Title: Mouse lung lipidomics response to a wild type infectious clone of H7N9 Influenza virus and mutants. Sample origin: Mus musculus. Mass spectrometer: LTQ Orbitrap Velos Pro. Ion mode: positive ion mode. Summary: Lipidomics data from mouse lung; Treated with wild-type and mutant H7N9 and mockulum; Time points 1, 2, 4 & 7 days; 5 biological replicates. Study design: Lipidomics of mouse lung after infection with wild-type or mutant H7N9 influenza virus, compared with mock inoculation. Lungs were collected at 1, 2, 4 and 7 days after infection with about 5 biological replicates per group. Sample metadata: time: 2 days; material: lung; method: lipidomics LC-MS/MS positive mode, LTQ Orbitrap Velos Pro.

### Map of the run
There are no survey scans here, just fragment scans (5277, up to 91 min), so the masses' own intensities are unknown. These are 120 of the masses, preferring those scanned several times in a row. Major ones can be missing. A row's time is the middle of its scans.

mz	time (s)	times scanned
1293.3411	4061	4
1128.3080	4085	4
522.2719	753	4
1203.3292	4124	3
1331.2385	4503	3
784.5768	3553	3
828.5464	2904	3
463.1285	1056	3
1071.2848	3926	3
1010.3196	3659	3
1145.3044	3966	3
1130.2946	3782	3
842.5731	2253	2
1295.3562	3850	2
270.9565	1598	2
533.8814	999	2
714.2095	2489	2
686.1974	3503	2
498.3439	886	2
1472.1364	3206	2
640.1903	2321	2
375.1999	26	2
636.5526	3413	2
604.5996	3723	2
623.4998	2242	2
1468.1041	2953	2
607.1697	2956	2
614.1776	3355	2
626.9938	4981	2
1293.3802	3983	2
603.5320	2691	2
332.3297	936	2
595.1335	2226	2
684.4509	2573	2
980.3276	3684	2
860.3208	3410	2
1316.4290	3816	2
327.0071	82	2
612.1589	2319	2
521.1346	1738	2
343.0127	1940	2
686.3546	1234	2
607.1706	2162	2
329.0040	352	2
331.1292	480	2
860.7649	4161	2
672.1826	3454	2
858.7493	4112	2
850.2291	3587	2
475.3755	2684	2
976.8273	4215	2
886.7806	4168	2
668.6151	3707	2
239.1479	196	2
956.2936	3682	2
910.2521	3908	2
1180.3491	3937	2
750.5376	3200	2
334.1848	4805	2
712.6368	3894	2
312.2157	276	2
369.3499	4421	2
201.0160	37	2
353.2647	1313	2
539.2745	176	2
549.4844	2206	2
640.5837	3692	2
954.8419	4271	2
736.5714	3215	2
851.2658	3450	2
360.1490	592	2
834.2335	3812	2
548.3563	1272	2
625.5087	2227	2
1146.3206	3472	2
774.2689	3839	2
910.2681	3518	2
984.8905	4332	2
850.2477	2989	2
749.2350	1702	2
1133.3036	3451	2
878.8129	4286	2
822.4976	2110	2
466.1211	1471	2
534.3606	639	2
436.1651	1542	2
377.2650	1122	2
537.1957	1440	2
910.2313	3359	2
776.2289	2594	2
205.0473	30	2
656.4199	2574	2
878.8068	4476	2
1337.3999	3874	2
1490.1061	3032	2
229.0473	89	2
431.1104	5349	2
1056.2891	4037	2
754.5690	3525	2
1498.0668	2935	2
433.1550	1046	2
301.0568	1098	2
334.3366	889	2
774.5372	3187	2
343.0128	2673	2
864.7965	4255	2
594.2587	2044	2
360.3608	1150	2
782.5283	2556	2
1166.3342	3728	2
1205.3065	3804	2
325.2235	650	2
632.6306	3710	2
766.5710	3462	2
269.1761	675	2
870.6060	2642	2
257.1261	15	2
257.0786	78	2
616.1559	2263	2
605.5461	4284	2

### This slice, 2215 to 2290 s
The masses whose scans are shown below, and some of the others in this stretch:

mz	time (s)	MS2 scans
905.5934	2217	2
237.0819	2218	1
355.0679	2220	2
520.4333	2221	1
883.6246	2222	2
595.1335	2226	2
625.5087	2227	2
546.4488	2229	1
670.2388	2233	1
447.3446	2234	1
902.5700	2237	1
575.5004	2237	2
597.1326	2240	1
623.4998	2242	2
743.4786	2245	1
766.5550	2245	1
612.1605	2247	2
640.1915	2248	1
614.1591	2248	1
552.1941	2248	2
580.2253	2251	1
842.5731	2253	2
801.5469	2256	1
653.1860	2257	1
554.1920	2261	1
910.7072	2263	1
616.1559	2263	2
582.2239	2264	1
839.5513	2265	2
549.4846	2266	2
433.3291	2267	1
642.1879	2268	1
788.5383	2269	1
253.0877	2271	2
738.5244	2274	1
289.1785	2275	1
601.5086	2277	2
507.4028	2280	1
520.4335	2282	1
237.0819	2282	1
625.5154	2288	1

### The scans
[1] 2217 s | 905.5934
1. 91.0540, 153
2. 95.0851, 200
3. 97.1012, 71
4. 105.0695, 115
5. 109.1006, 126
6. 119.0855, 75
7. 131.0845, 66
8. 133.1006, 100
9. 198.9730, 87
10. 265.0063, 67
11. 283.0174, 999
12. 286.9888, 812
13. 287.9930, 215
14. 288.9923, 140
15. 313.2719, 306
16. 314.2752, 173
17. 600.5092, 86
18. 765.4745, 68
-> By mass alone: 133.1006 C10H13+, 131.0845 C10H11+, 119.0855 C9H11+, 109.1006 C8H13+, 105.0695 C8H9+, 97.1012 C7H13+, 95.0851 C7H11+, 91.0540 C7H7+. Often a marker: 91.0540 (benzyl or tropylium); isomers are possible.

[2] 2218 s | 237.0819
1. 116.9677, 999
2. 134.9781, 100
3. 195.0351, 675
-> Reads as inorganic or metal-containing ion. (p = 0.93)

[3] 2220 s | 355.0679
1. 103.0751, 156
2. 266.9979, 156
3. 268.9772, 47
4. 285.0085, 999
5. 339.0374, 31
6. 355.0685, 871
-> Reads as siloxane background ion. (p = 0.95)

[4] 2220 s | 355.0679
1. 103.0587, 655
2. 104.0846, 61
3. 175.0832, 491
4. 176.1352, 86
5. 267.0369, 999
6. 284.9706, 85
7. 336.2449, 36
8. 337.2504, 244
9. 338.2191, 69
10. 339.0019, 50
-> Reads as siloxane background ion. This scan alone may not settle the call. (p = 0.93)

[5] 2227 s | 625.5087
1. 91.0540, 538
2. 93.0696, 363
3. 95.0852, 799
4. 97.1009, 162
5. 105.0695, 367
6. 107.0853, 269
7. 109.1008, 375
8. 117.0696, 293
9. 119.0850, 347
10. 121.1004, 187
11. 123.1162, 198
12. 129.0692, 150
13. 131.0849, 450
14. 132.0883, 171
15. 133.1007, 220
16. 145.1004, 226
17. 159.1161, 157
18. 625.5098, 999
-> By mass alone: 159.1161 C12H15+, 145.1004 C11H13+, 133.1007 C10H13+, 131.0849 C10H11+, 129.0692 C10H9+, 123.1162 C9H15+, 121.1004 C9H13+, 119.0850 C9H11+, 117.0696 C9H9+, 109.1008 C8H13+, 107.0853 C8H11+, 105.0695 C8H9+, 97.1009 C7H13+, 95.0852 C7H11+, 93.0696 C7H9+, 91.0540 C7H7+. Often a marker: 91.0540 (benzyl or tropylium); isomers are possible.

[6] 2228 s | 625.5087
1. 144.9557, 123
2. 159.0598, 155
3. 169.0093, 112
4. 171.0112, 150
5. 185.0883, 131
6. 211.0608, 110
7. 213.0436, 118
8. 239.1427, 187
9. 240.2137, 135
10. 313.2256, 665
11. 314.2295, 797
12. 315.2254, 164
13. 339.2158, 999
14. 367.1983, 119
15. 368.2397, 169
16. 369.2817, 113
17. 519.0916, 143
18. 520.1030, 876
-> No annotation.

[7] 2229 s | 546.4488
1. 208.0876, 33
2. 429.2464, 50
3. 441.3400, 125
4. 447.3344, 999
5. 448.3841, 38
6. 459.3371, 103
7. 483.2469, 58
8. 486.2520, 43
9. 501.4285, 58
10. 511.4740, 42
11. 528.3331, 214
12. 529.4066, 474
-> Ion formula probably C34H60NO4+. This scan alone may not settle the call. (p = 0.76).
Peak assignments: 447.3344: C27H45NO4+• | 501.4285: C33H57O3+ (CH3NO lost)

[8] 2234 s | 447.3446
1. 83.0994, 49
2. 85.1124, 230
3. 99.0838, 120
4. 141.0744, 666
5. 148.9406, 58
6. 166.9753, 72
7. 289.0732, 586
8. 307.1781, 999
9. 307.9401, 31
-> Ion formula probably C28H47O4+. This scan alone may not settle the call. Much of the strong signal is not assigned to this ion.

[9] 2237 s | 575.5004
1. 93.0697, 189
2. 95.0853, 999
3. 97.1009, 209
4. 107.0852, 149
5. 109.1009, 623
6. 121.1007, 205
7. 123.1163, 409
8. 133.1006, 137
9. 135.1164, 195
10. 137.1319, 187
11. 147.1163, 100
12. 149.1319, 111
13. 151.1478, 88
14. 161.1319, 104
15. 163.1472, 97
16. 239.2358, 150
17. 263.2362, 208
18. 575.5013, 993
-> Ion formula probably C37H67O4+. (p = 0.56).
Peak assignments: 93.0697: C7H9+ | 95.0853: C7H11+ | 97.1009: C7H13+ | 107.0852: C8H11+ | 109.1009: C8H13+ | 121.1007: C9H13+ | 123.1163: C9H15+ | 133.1006: C10H13+ | 135.1164: C10H15+ | 137.1319: C10H17+ | 147.1163: C11H15+ | 149.1319: C11H17+ | 151.1478: C11H19+ | 161.1319: C12H17+ | 163.1472: C12H19+ | 239.2358: C16H31O+ | 263.2362: C18H31O+ | 575.5013: precursor

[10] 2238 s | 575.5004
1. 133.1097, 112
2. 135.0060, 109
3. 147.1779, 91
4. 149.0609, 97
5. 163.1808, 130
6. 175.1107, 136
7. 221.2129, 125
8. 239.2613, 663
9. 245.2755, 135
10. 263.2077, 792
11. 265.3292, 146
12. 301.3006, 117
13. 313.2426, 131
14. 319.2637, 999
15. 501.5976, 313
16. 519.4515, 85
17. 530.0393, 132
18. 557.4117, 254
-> The ion is C37H67O4+. This scan alone may not settle the call. Much of the strong signal is not assigned to this ion.

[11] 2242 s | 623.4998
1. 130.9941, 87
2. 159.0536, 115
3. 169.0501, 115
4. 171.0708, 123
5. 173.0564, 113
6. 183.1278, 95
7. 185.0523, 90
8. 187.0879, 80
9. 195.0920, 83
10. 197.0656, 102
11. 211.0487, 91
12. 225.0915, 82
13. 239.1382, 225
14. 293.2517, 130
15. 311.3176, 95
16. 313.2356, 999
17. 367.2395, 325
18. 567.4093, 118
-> The ion is C41H67O4+. This scan alone may not settle the call.

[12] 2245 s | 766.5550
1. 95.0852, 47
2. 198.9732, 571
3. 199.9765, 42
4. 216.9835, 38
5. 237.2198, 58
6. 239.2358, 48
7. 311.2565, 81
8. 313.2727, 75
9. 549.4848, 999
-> Ion formula probably C40H81NO10P+. (p = 0.54).
Peak assignments: 95.0852: C7H11+ | 237.2198: C16H29O+ | 239.2358: C16H31O+ | 311.2565: C19H35O3+ | 313.2727: C19H37O3+ | 549.4848: C35H65O4+

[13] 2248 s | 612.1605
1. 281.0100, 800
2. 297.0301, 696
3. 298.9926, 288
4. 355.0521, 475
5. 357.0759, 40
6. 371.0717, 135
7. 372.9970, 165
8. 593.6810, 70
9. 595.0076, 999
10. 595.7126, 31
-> Reads as siloxane background ion. This scan alone may not settle the call. (p = 0.93)

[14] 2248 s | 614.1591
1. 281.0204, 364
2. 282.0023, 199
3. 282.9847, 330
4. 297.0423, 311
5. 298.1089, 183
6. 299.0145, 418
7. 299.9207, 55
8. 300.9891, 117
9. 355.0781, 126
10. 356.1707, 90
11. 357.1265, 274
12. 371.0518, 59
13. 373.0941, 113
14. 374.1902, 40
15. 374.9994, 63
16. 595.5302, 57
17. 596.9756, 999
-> Reads as siloxane background ion. This scan alone may not settle the call. (p = 0.89)

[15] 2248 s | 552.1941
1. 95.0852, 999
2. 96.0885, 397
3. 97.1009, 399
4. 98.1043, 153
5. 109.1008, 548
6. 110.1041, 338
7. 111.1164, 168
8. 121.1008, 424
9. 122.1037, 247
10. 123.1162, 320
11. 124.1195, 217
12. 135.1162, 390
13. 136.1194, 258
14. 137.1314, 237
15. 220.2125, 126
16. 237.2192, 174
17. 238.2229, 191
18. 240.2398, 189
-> By mass alone: 137.1314 C10H17+, 135.1162 C10H15+, 123.1162 C9H15+, 121.1008 C9H13+, 111.1164 C8H15+, 109.1008 C8H13+, 97.1009 C7H13+, 95.0852 C7H11+.

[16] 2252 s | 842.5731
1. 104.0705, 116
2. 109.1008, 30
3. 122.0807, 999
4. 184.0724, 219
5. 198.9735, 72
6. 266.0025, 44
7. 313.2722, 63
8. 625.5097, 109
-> By mass alone: 122.0807 C4H12NO3+, 104.0705 C4H10NO2+.

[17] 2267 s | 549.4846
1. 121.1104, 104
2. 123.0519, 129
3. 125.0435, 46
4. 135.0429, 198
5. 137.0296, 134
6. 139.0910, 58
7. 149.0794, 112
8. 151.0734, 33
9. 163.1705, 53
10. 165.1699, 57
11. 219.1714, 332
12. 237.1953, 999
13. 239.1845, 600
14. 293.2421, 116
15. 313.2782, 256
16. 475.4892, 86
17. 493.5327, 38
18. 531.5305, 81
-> The ion is C35H65O4+. This scan alone may not settle the call. Much of the strong signal is not assigned to this ion.

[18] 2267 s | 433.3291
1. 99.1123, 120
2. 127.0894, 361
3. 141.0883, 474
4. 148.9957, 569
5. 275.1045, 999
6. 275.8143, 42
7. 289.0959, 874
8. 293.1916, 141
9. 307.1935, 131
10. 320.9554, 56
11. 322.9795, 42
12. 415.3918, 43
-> Ion formula probably C27H45O4+. This ion alone may not settle the call. Much of the strong signal is not assigned to this ion.

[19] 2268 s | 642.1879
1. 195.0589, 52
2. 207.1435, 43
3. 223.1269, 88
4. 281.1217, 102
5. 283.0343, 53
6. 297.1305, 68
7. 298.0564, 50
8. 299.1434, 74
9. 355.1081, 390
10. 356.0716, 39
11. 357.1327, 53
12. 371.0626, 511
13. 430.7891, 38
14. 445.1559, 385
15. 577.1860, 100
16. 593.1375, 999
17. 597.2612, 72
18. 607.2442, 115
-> [M+Na]+ of C29H37N3O8S2, probably vemtoberant, CCn1cc(S(=O)(=O)N2CCC3(CC2)CC(NCC(O)COc2cccc(S(C)(=O)=O)c2)CO3)c(=O)c2ccccc21. (p = 0.73).
Peak assignments: 195.0589: C9H11N2OS+ | 223.1269: C8H19N2O5+
Ranked candidates for C29H37N3O8S2 [M+Na]+: vemtoberant, CCn1cc(S(=O)(=O)N2CCC3(CC2)CC(NCC(O)COc2cccc(S(C)(=O)=O)c2)CO3)c(=O)c2ccccc21 (73%) | not listed (27%)

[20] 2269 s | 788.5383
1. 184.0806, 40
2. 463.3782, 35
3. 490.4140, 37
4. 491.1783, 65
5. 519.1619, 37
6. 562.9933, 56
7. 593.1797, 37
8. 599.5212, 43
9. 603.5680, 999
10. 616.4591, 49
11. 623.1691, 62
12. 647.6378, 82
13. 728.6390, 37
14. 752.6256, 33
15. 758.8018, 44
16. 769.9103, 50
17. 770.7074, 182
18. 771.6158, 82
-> Ion formula probably C42H79NO10P+. (p = 0.72). Class: Glycerophospholipids.
Peak assignments: 184.0806: C5H14NO6+ | 599.5212: C36H71O6+ | 603.5680: C40H75O3+

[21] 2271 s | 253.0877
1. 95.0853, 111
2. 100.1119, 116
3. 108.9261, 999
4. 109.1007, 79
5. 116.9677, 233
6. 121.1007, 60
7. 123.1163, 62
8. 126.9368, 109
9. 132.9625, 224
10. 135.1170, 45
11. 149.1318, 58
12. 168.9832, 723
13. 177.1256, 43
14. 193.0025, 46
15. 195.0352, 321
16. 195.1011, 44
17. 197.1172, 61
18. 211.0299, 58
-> By mass alone: 149.1318 C11H17+, 123.1163 C9H15+, 121.1007 C9H13+, 109.1007 C8H13+, 95.0853 C7H11+.

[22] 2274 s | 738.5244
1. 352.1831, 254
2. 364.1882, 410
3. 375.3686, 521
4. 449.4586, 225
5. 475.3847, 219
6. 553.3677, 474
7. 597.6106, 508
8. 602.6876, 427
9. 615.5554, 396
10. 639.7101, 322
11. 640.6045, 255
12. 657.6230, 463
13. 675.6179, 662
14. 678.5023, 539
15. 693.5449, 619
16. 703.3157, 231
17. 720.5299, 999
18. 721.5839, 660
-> Ion formula probably C38H77NO10P+. Much of the strong signal is not assigned to this ion.

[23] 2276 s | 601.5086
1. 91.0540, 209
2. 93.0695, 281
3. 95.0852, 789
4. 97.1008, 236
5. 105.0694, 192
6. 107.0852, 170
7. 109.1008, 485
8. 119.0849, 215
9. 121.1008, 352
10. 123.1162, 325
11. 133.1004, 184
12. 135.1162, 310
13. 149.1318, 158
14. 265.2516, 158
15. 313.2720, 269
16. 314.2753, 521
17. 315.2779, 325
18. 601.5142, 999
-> By mass alone: 149.1318 C11H17+, 135.1162 C10H15+, 133.1004 C10H13+, 123.1162 C9H15+, 121.1008 C9H13+, 119.0849 C9H11+, 109.1008 C8H13+, 107.0852 C8H11+, 105.0694 C8H9+, 97.1008 C7H13+, 95.0852 C7H11+, 93.0695 C7H9+, 91.0540 C7H7+. Often a marker: 91.0540 (benzyl or tropylium); isomers are possible.

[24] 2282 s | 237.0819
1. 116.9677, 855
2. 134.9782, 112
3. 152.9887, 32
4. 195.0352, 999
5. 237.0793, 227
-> Reads as inorganic or metal-containing ion. (p = 0.93)

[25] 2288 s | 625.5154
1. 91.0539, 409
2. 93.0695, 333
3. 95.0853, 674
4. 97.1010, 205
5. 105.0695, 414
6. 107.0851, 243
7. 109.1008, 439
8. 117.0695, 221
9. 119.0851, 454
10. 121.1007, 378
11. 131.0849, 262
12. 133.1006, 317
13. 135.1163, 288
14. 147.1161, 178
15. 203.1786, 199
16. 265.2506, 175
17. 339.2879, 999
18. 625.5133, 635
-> C41H69O4+; most likely C41H70O5 as [M+H-H2O]+. No structure assigned. (p = 0.98). Class: Glycerolipids.
Peak assignments: 91.0539: C7H7+ | 93.0695: C7H9+ | 95.0853: C7H11+ | 97.1010: C7H13+ | 105.0695: C8H9+ | 107.0851: C8H11+ | 109.1008: C8H13+ | 117.0695: C9H9+ | 119.0851: C9H11+ | 121.1007: C9H13+ | 131.0849: C10H11+ | 133.1006: C10H13+ | 135.1163: C10H15+ | 147.1161: C11H15+ | 203.1786: C15H23+ | 265.2506: C18H33O+ | 339.2879: C21H39O3+ | 625.5133: precursor

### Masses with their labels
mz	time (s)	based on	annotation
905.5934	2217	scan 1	unlabelled
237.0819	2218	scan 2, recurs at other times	probably an inorganic or metal-containing ion (perhaps background, or a peak's tail)
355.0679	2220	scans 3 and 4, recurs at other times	probably a siloxane background ion (perhaps background, or a peak's tail)
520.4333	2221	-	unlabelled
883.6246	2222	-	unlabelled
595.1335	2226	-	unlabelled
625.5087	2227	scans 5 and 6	unlabelled
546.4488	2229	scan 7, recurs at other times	tentatively C34H60NO4+ (perhaps background, or a peak's tail)
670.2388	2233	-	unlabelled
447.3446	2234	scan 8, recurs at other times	tentatively C28H47O4+ (the spectrum may be mixed) (perhaps background, or a peak's tail)
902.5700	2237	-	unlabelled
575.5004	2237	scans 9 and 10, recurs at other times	tentatively C37H67O4+ (perhaps background, or a peak's tail)
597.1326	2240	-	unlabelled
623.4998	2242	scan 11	probably C41H67O4+
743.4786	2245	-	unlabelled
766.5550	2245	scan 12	tentatively C40H81NO10P+
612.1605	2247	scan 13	probably a siloxane background ion
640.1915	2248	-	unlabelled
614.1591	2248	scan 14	probably a siloxane background ion
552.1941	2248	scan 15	unlabelled
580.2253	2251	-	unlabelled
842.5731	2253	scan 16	unlabelled
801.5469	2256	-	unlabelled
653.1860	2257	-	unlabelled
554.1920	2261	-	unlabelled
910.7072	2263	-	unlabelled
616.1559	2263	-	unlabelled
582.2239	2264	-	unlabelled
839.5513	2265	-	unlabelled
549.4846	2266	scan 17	probably C35H65O4+ (the spectrum may be mixed)
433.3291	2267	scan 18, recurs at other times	tentatively C27H45O4+ (the spectrum may be mixed) (perhaps background, or a peak's tail)
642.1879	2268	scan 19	likely vemtoberant, C29H37N3O8S2 [M+Na]+
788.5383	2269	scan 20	tentatively C42H79NO10P+
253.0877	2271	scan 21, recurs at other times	unlabelled (perhaps background, or a peak's tail)
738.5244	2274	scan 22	tentatively C38H77NO10P+ (the spectrum may be mixed)
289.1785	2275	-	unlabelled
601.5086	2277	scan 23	unlabelled
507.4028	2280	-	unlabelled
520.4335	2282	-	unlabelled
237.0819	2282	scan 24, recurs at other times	probably an inorganic or metal-containing ion (perhaps background, or a peak's tail)
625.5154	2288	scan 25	probably C41H70O5 [M+H-H2O]+